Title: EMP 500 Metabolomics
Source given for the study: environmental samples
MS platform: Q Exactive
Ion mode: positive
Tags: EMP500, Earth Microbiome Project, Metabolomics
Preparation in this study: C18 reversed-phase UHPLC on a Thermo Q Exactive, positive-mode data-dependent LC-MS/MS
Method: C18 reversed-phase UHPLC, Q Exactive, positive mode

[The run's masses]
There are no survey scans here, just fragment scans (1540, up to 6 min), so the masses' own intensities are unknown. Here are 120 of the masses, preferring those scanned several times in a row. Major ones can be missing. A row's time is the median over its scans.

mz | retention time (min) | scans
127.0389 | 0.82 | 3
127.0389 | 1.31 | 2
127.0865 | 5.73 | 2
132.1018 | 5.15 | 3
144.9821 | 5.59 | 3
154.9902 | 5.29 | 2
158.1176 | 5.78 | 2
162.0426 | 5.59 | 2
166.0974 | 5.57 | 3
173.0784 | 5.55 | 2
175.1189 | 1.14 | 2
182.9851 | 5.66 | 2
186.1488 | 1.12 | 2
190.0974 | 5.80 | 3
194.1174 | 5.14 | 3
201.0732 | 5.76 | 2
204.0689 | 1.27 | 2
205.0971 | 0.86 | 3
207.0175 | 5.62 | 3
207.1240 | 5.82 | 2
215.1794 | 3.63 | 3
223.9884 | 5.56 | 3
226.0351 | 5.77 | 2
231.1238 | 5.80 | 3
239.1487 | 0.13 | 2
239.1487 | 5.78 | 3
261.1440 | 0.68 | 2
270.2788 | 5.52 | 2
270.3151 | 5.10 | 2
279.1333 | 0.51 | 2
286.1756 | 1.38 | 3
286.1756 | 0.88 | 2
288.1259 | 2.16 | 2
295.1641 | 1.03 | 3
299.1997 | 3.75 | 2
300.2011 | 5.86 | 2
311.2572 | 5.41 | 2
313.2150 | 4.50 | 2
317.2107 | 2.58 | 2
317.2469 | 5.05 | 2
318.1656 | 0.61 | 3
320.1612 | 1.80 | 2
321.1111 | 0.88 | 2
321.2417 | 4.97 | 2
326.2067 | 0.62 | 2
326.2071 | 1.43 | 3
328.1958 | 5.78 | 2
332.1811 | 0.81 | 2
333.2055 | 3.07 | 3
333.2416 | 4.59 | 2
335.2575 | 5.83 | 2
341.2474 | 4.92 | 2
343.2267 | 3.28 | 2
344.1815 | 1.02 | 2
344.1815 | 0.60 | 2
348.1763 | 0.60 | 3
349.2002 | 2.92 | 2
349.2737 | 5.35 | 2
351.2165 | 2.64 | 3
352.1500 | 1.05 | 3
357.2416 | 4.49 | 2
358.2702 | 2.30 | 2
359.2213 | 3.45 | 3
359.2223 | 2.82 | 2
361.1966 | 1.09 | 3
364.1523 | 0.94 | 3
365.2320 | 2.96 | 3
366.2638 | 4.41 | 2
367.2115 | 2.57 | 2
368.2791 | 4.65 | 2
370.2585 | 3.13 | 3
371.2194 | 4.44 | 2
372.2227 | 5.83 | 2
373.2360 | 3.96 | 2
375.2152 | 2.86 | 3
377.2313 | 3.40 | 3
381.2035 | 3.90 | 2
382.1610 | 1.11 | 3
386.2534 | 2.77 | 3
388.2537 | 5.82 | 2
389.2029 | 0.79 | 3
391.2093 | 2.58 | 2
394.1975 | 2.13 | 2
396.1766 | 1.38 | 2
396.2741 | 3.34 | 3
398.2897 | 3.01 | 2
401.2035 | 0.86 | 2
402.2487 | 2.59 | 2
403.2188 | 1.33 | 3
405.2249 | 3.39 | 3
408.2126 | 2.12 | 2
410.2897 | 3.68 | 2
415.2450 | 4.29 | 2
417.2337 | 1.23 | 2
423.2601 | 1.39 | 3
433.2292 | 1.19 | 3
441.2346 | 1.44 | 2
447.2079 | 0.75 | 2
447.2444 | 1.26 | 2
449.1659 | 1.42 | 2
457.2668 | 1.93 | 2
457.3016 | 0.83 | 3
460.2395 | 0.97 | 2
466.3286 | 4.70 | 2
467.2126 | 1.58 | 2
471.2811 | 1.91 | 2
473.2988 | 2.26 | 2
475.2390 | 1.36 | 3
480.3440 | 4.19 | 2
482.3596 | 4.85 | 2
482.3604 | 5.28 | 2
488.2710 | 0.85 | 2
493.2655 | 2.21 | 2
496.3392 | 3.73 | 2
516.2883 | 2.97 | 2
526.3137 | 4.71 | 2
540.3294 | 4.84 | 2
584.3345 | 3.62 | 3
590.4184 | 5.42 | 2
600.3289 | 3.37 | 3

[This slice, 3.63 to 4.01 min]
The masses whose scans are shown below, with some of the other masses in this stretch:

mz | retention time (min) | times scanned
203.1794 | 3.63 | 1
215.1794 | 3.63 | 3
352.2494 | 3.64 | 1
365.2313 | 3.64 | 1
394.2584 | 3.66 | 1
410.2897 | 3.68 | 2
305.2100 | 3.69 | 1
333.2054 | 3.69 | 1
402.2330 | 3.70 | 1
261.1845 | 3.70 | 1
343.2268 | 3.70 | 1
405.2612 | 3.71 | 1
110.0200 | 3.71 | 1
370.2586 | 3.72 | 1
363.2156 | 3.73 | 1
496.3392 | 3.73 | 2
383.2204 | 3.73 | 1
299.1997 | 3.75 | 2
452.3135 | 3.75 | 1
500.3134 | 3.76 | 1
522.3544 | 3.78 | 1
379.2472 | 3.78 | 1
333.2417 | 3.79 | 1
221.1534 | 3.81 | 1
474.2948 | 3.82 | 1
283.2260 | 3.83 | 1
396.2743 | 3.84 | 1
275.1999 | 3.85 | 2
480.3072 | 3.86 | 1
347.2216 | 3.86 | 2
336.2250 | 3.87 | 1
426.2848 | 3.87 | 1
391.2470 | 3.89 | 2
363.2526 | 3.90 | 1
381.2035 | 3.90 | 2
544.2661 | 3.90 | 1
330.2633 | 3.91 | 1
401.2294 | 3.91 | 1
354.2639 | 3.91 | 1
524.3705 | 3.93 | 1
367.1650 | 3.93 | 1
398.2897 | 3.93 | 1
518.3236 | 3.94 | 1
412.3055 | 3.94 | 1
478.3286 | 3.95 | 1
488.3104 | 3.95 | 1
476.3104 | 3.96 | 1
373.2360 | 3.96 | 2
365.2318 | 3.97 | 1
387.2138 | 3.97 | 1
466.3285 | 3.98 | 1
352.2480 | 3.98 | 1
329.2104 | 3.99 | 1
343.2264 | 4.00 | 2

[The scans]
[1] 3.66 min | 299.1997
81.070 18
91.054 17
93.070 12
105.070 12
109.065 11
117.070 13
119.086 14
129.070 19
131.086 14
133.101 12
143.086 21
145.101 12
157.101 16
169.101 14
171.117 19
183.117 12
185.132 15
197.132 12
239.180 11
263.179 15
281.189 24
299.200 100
The ion is C20H27O2+.
Peaks: 81.070 C6H9+; 91.054 C7H7+; 93.070 C7H9+; 105.070 C8H9+; 109.065 C7H9O+; 117.070 C9H9+; 119.086 C9H11+; 129.070 C10H9+; 131.086 C10H11+; 133.101 C10H13+; 143.086 C11H11+; 145.101 C11H13+; 157.101 C12H13+; 169.101 C13H13+; 171.117 C13H15+; 183.117 C14H15+; 185.132 C14H17+; 197.132 C15H17+; 239.180 C18H23+ loss of C2H4O2; 263.179 C20H23+ loss of 2 H2O; 281.189 C20H25O+ loss of H2O; 299.200 C20H27O2+ precursor

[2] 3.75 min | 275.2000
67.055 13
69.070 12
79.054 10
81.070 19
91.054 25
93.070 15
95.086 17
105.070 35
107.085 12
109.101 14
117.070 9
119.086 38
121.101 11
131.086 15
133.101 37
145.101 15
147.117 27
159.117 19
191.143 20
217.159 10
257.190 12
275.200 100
The ion is C18H27O2+. Class: Fatty Acyls.
Peaks: 67.055 C5H7+; 69.070 C5H9+; 79.054 C6H7+; 81.070 C6H9+; 91.054 C7H7+; 93.070 C7H9+; 95.086 C7H11+; 105.070 C8H9+; 107.085 C8H11+; 109.101 C8H13+; 117.070 C9H9+; 119.086 C9H11+; 121.101 C9H13+; 131.086 C10H11+; 133.101 C10H13+; 145.101 C11H13+; 147.117 C11H15+; 159.117 C12H15+; 191.143 C13H19O+ loss of C5H8O; 217.159 C15H21O+ loss of C3H6O; 257.190 C18H25O+ loss of H2O; 275.200 C18H27O2+ precursor

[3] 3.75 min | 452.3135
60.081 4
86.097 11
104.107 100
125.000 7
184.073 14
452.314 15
C22H47NO6P+; most likely C22H46NO6P as [M+H]+. No structure assigned. Class: Glycerophospholipids.
Peaks: 86.097 C5H12N+; 104.107 C5H14NO+; 125.000 C2H6O4P+; 184.073 C5H15NO4P+; 452.314 C22H47NO6P+ precursor

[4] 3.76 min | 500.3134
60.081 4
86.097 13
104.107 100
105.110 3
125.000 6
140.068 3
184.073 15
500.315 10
The ion is C26H47NO6P+. Class: Glycerophospholipids.
Peaks: 60.081 C3H10N+; 86.097 C5H12N+; 104.107 C5H14NO+; 125.000 C2H6O4P+; 184.073 C5H15NO4P+; 500.315 C26H47NO6P+ precursor

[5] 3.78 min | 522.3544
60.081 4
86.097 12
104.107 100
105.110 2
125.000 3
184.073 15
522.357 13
The ion is C26H53NO7P+. Class: Glycerophospholipids.
Peaks: 60.081 C3H10N+; 86.097 C5H12N+; 104.107 C5H14NO+; 184.073 C5H15NO4P+; 522.357 C26H53NO7P+ precursor

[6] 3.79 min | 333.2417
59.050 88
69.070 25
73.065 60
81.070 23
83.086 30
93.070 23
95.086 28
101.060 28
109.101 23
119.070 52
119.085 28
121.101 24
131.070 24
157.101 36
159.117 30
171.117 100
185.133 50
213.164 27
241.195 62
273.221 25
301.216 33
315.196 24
The ion is C21H33O3+.
Peaks: 59.050 C3H7O+; 69.070 C5H9+; 73.065 C4H9O+; 81.070 C6H9+; 83.086 C6H11+; 93.070 C7H9+; 95.086 C7H11+; 101.060 C5H9O2+; 109.101 C8H13+; 119.070 C5H11O3+; 119.085 C9H11+; 121.101 C9H13+; 131.070 C6H11O3+; 157.101 C12H13+; 159.117 C12H15+; 171.117 C13H15+; 185.133 C14H17+; 213.164 C16H21+; 241.195 C18H25+ loss of C3H8O3; 273.221 C19H29O+ loss of C2H4O2; 301.216 C20H29O2+ loss of CH4O

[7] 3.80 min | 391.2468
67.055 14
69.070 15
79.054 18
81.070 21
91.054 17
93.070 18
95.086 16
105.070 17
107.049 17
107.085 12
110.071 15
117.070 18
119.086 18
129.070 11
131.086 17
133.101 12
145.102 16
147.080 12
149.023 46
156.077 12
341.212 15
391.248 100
The ion is C23H35O5+.
Peaks: 67.055 C5H7+; 69.070 C5H9+; 79.054 C6H7+; 81.070 C6H9+; 91.054 C7H7+; 93.070 C7H9+; 95.086 C7H11+; 105.070 C8H9+; 107.049 C7H7O+; 107.085 C8H11+; 117.070 C9H9+; 119.086 C9H11+; 129.070 C10H9+; 131.086 C10H11+; 133.101 C10H13+; 145.102 C11H13+; 147.080 C10H11O+; 149.023 C8H5O3+; 341.212 C22H29O3+; 391.248 C23H35O5+ precursor

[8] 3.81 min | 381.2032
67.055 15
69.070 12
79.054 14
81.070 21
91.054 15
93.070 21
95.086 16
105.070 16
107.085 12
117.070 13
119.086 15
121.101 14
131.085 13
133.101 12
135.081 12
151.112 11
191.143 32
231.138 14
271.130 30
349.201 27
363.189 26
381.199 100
Fragments with one fitting formula: 151.112 C10H15O+, 135.081 C9H11O+, 133.101 C10H13+, 131.085 C10H11+, 121.101 C9H13+, 119.086 C9H11+, 117.070 C9H9+, 107.085 C8H11+, 105.070 C8H9+, 95.086 C7H11+, 93.070 C7H9+, 91.054 C7H7+, 81.070 C6H9+, 79.054 C6H7+, 69.070 C5H9+, 67.055 C5H7+. Possible markers: 91.054 (benzyl or tropylium).

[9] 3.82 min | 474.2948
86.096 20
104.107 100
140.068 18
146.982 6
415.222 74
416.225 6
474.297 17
Comes out with scan 3, and together they fit one molecule, C22H46NO6P, as [M+H]+ there and [M+Na]+ here. Tentatively the lipid LPC O-14:1 (C22H46NO6P, [M+Na]+).
Peaks: 86.096 C5H12N+; 104.107 C5H14NO+; 140.068 C5H11NNaO2+; 146.982 C2H5NaO4P+; 415.222 C19H37NaO6P+ loss of C3H9N; 474.297 C22H46NNaO6P+ precursor

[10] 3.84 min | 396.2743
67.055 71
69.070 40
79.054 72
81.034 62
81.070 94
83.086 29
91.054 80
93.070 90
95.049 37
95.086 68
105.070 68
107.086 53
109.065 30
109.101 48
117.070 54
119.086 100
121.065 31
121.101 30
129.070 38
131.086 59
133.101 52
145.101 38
The ion is C22H38NO5+.
Peaks: 67.055 C5H7+; 69.070 C5H9+; 79.054 C6H7+; 81.034 C5H5O+; 81.070 C6H9+; 83.086 C6H11+; 91.054 C7H7+; 93.070 C7H9+; 95.049 C6H7O+; 95.086 C7H11+; 105.070 C8H9+; 107.086 C8H11+; 109.065 C7H9O+; 109.101 C8H13+; 117.070 C9H9+; 119.086 C9H11+; 121.065 C8H9O+; 121.101 C9H13+; 129.070 C10H9+; 131.086 C10H11+; 133.101 C10H13+; 145.101 C11H13+

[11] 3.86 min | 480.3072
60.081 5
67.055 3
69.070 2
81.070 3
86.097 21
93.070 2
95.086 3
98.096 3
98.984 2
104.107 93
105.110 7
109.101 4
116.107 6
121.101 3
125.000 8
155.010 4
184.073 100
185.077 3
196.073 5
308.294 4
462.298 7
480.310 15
[M+H]+ of LPC 15:1, C23H46NO7P (rule-based lipid annotation). The chain is known only by its carbons and double bonds.
Peaks: 60.081 C3H10N+; 86.097 C5H12N+; 104.107 C5H14NO+; 116.107 C6H14NO+; 125.000 C2H6O4P+; 155.010 C3H8O5P+; 184.073 C5H15NO4P+; 196.073 C6H15NO4P+; 308.294 C20H38NO+; 462.298 C23H45NO6P+ loss of H2O; 480.310 C23H47NO7P+ precursor

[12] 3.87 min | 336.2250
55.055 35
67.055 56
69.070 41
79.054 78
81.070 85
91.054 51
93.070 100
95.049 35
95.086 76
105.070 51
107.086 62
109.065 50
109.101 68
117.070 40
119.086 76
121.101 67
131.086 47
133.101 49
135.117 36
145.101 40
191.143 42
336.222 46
Best ion formula, uncertain: C20H31O4+. What was isolated is the M+1 isotope of that ion.

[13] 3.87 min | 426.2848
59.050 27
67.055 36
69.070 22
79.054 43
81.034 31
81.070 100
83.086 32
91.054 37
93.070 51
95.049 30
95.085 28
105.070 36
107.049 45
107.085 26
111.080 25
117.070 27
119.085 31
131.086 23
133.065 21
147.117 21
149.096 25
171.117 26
C23H40NO6+; most likely C23H36O6 as [M+NH4]+. No structure assigned.
Peaks: 59.050 C3H7O+; 67.055 C5H7+; 69.070 C5H9+; 79.054 C6H7+; 81.034 C5H5O+; 81.070 C6H9+; 83.086 C6H11+; 91.054 C7H7+; 93.070 C7H9+; 95.049 C6H7O+; 95.085 C7H11+; 105.070 C8H9+; 107.049 C7H7O+; 107.085 C8H11+; 111.080 C7H11O+; 117.070 C9H9+; 119.085 C9H11+; 131.086 C10H11+; 133.065 C9H9O+; 147.117 C11H15+; 149.096 C10H13O+; 171.117 C13H15+
Ranked candidates for C23H36O6 [M+NH4]+: CCC=CCC=CCC(O)C1CC(O)C(C=CC(O)CC=CCCC(=O)OC)O1, p=0.10; none of these, p=0.90

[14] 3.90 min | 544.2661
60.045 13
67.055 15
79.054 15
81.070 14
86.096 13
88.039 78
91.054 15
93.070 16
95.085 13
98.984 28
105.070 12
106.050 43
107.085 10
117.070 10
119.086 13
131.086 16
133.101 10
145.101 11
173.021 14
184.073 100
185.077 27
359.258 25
Probably LPS 20:5, C26H42NO9P, as [M+H]+.
Peaks: 60.045 C2H6NO+; 67.055 C5H7+; 79.054 C6H7+; 81.070 C6H9+; 86.096 C5H12N+; 88.039 C3H6NO2+; 91.054 C7H7+; 93.070 C7H9+; 95.085 C7H11+; 98.984 H4O4P+; 105.070 C8H9+; 106.050 C3H8NO3+; 107.085 C8H11+; 117.070 C9H9+; 119.086 C9H11+; 131.086 C10H11+; 133.101 C10H13+; 145.101 C11H13+; 173.021 C3H10O6P+; 184.073 C5H15NO4P+; 359.258 C23H35O3+

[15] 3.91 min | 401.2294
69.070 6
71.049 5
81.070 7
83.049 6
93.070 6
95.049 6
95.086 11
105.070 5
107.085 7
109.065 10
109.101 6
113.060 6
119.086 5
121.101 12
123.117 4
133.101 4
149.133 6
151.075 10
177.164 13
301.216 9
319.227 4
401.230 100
Best ion formula, uncertain: C22H34NaO5+.
Peaks: 69.070 C5H9+; 71.049 C4H7O+; 81.070 C6H9+; 83.049 C5H7O+; 93.070 C7H9+; 95.049 C6H7O+; 95.086 C7H11+; 105.070 C8H9+; 107.085 C8H11+; 109.065 C7H9O+; 109.101 C8H13+; 113.060 C6H9O2+; 119.086 C9H11+; 121.101 C9H13+; 123.117 C9H15+; 133.101 C10H13+; 149.133 C11H17+; 151.075 C9H11O2+; 177.164 C13H21+; 301.216 C20H29O2+; 319.227 C20H31O3+ loss of C2H3NaO2; 401.230 C22H34NaO5+ precursor

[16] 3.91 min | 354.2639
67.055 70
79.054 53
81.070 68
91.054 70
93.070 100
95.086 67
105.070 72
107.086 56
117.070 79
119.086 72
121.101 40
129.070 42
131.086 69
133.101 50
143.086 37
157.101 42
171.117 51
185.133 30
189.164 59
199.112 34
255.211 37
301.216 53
The ion is C20H36NO4+.
Peaks: 67.055 C5H7+; 79.054 C6H7+; 81.070 C6H9+; 91.054 C7H7+; 93.070 C7H9+; 95.086 C7H11+; 105.070 C8H9+; 107.086 C8H11+; 117.070 C9H9+; 119.086 C9H11+; 121.101 C9H13+; 129.070 C10H9+; 131.086 C10H11+; 133.101 C10H13+; 143.086 C11H11+; 157.101 C12H13+; 171.117 C13H15+; 185.133 C14H17+; 189.164 C14H21+; 255.211 C19H27+; 301.216 C20H29O2+ loss of 2 H2O + NH3

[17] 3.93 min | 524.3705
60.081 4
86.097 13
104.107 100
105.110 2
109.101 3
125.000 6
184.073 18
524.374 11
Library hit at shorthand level: LPC 18:0 | C26H54NO7P | [M+H]+. The spectrum gives chain length, not branching or attachment site. Compound class: lysophosphatidylcholine.
Peaks: 86.097 C5H12N+; 104.107 C5H14NO+; 125.000 C2H6O4P+; 184.073 C5H15NO4P+; 524.374 C26H55NO7P+ precursor

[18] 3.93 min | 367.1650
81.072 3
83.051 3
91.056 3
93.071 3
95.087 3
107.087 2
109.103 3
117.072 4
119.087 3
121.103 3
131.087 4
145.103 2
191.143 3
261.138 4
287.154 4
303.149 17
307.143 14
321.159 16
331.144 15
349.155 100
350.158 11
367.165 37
C21H23N2O4+; most likely C21H22N2O4 as [M+H]+. No structure assigned.
Peaks: 287.154 C20H19N2+ loss of CH4O4; 303.149 C20H19N2O+ loss of CH2O2 + H2O; 307.143 C19H19N2O2+ loss of C2H4O2; 321.159 C20H21N2O2+ loss of CH2O2; 331.144 C21H19N2O2+ loss of 2 H2O; 349.155 C21H21N2O3+ loss of H2O; 367.165 C21H23N2O4+ precursor

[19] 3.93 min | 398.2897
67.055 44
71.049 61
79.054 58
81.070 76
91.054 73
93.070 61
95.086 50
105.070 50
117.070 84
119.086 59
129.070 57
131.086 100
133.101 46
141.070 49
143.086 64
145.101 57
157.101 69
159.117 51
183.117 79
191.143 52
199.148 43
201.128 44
C22H40NO5+; most likely C22H36O5 as [M+NH4]+. No structure assigned.
Peaks: 67.055 C5H7+; 71.049 C4H7O+; 79.054 C6H7+; 81.070 C6H9+; 91.054 C7H7+; 93.070 C7H9+; 95.086 C7H11+; 105.070 C8H9+; 117.070 C9H9+; 119.086 C9H11+; 129.070 C10H9+; 131.086 C10H11+; 133.101 C10H13+; 141.070 C11H9+; 143.086 C11H11+; 145.101 C11H13+; 157.101 C12H13+; 159.117 C12H15+; 183.117 C14H15+; 191.143 C13H19O+; 199.148 C15H19+; 201.128 C14H17O+

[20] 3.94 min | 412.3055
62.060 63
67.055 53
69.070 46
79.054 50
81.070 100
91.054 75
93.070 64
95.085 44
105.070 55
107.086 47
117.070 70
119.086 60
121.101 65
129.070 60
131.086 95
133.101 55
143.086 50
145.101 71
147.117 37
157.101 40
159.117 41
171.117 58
C23H42NO5+; most likely C23H41NO5 as [M+H]+. No structure assigned.
Peaks: 62.060 C2H8NO+; 67.055 C5H7+; 69.070 C5H9+; 79.054 C6H7+; 81.070 C6H9+; 91.054 C7H7+; 93.070 C7H9+; 95.085 C7H11+; 105.070 C8H9+; 107.086 C8H11+; 117.070 C9H9+; 119.086 C9H11+; 121.101 C9H13+; 129.070 C10H9+; 131.086 C10H11+; 133.101 C10H13+; 143.086 C11H11+; 145.101 C11H13+; 147.117 C11H15+; 157.101 C12H13+; 159.117 C12H15+; 171.117 C13H15+

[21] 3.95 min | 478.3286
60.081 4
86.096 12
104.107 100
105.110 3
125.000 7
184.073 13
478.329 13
Probably LPC O-16:2, C24H48NO6P, as [M+H]+.
Peaks: 60.081 C3H10N+; 86.096 C5H12N+; 104.107 C5H14NO+; 125.000 C2H6O4P+; 184.073 C5H15NO4P+; 478.329 C24H49NO6P+ precursor

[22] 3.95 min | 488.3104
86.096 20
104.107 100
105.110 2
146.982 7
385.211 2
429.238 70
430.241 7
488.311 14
C23H48NNaO6P+; most likely C23H48NO6P as [M+Na]+. No structure assigned. Class: Glycerophospholipids.
Peaks: 86.096 C5H12N+; 104.107 C5H14NO+; 146.982 C2H5NaO4P+; 429.238 C20H39NaO6P+ loss of C3H9N; 488.311 C23H48NNaO6P+ precursor

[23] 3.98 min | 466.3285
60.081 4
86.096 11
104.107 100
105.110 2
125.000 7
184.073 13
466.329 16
Appears at about the same time as scan 22, and the two masses fit one molecule, C23H48NO6P, as [M+Na]+ there and [M+H]+ here. Tentatively the lipid LPC O-15:1 (C23H48NO6P, [M+H]+).
Peaks: 60.081 C3H10N+; 86.096 C5H12N+; 104.107 C5H14NO+; 125.000 C2H6O4P+; 184.073 C5H15NO4P+; 466.329 C23H49NO6P+ precursor

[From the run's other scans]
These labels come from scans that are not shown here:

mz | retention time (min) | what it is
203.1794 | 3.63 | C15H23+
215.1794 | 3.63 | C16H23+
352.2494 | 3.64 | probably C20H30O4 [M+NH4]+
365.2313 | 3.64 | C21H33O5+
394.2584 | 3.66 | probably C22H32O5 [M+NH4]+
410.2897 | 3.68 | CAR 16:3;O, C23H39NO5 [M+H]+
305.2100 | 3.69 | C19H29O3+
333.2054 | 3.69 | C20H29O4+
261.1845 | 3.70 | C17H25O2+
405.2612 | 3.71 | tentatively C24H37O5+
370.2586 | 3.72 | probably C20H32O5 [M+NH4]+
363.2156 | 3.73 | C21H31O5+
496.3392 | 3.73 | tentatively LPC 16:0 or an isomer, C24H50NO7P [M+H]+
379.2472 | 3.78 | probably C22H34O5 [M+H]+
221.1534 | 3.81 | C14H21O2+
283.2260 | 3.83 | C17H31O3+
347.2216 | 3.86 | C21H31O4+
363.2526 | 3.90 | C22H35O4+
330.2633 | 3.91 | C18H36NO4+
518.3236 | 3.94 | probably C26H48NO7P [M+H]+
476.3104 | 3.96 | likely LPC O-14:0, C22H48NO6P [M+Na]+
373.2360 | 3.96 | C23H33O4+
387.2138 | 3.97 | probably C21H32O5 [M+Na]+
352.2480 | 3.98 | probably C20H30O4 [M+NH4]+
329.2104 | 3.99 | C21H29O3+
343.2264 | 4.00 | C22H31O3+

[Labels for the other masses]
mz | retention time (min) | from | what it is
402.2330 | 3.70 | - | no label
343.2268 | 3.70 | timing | probably [M+H-2H2O]+ of the molecule that gives 379.2472 (C22H34O5)
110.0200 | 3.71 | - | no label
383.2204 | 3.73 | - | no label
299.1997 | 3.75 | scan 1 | C20H27O2+
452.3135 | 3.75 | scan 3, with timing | probably [M+H]+ of the molecule that gives 474.2948 (tentatively LPC O-14:1)
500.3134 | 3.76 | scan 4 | C26H47NO6P+
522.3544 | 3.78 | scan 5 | C26H53NO7P+
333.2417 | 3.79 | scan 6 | C21H33O3+
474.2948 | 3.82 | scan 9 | tentatively LPC O-14:1, C22H46NO6P [M+Na]+
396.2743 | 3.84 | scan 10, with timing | probably [M+NH4]+ of the molecule that gives 379.2472 (C22H34O5)
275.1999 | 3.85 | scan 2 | C18H27O2+
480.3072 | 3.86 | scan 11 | LPC 15:1, C23H46NO7P [M+H]+
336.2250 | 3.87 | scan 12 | perhaps an isotope peak of C20H31O4+
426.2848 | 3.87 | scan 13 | probably C23H36O6 [M+NH4]+
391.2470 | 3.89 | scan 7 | C23H35O5+
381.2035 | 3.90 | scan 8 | no label
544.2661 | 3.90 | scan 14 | likely LPS 20:5, C26H42NO9P [M+H]+
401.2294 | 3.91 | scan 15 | tentatively C22H34NaO5+
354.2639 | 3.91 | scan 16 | C20H36NO4+
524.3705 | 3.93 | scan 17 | putatively LPC 18:0, C26H54NO7P [M+H]+
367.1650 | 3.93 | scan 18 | probably C21H22N2O4 [M+H]+
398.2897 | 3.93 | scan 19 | probably C22H36O5 [M+NH4]+
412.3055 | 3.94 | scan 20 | probably C23H41NO5 [M+H]+
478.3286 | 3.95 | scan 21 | likely LPC O-16:2, C24H48NO6P [M+H]+
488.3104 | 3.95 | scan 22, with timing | probably [M+Na]+ of the molecule that gives 466.3285 (tentatively LPC O-15:1)
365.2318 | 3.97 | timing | probably [M+H]+ of the molecule that gives 387.2138 (C21H32O5)
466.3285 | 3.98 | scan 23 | tentatively LPC O-15:1, C23H48NO6P [M+H]+

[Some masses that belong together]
- At 3.78 min, 3 masses probably come from one molecule, C22H34O5: 379.2472 [M+H]+, 396.2743 [M+NH4]+ and 343.2268 [M+H-2H2O]+.
- At 3.82 min, 2 masses probably come from one molecule, tentatively LPC O-14:1 (C22H46NO6P): 474.2948 [M+Na]+ and 452.3135 [M+H]+.
- At 3.97 min, 2 masses probably come from one molecule, C21H32O5: 387.2138 [M+Na]+ and 365.2318 [M+H]+.
- At 3.98 min, 2 masses probably come from one molecule, tentatively LPC O-15:1 (C23H48NO6P): 466.3285 [M+H]+ and 488.3104 [M+Na]+.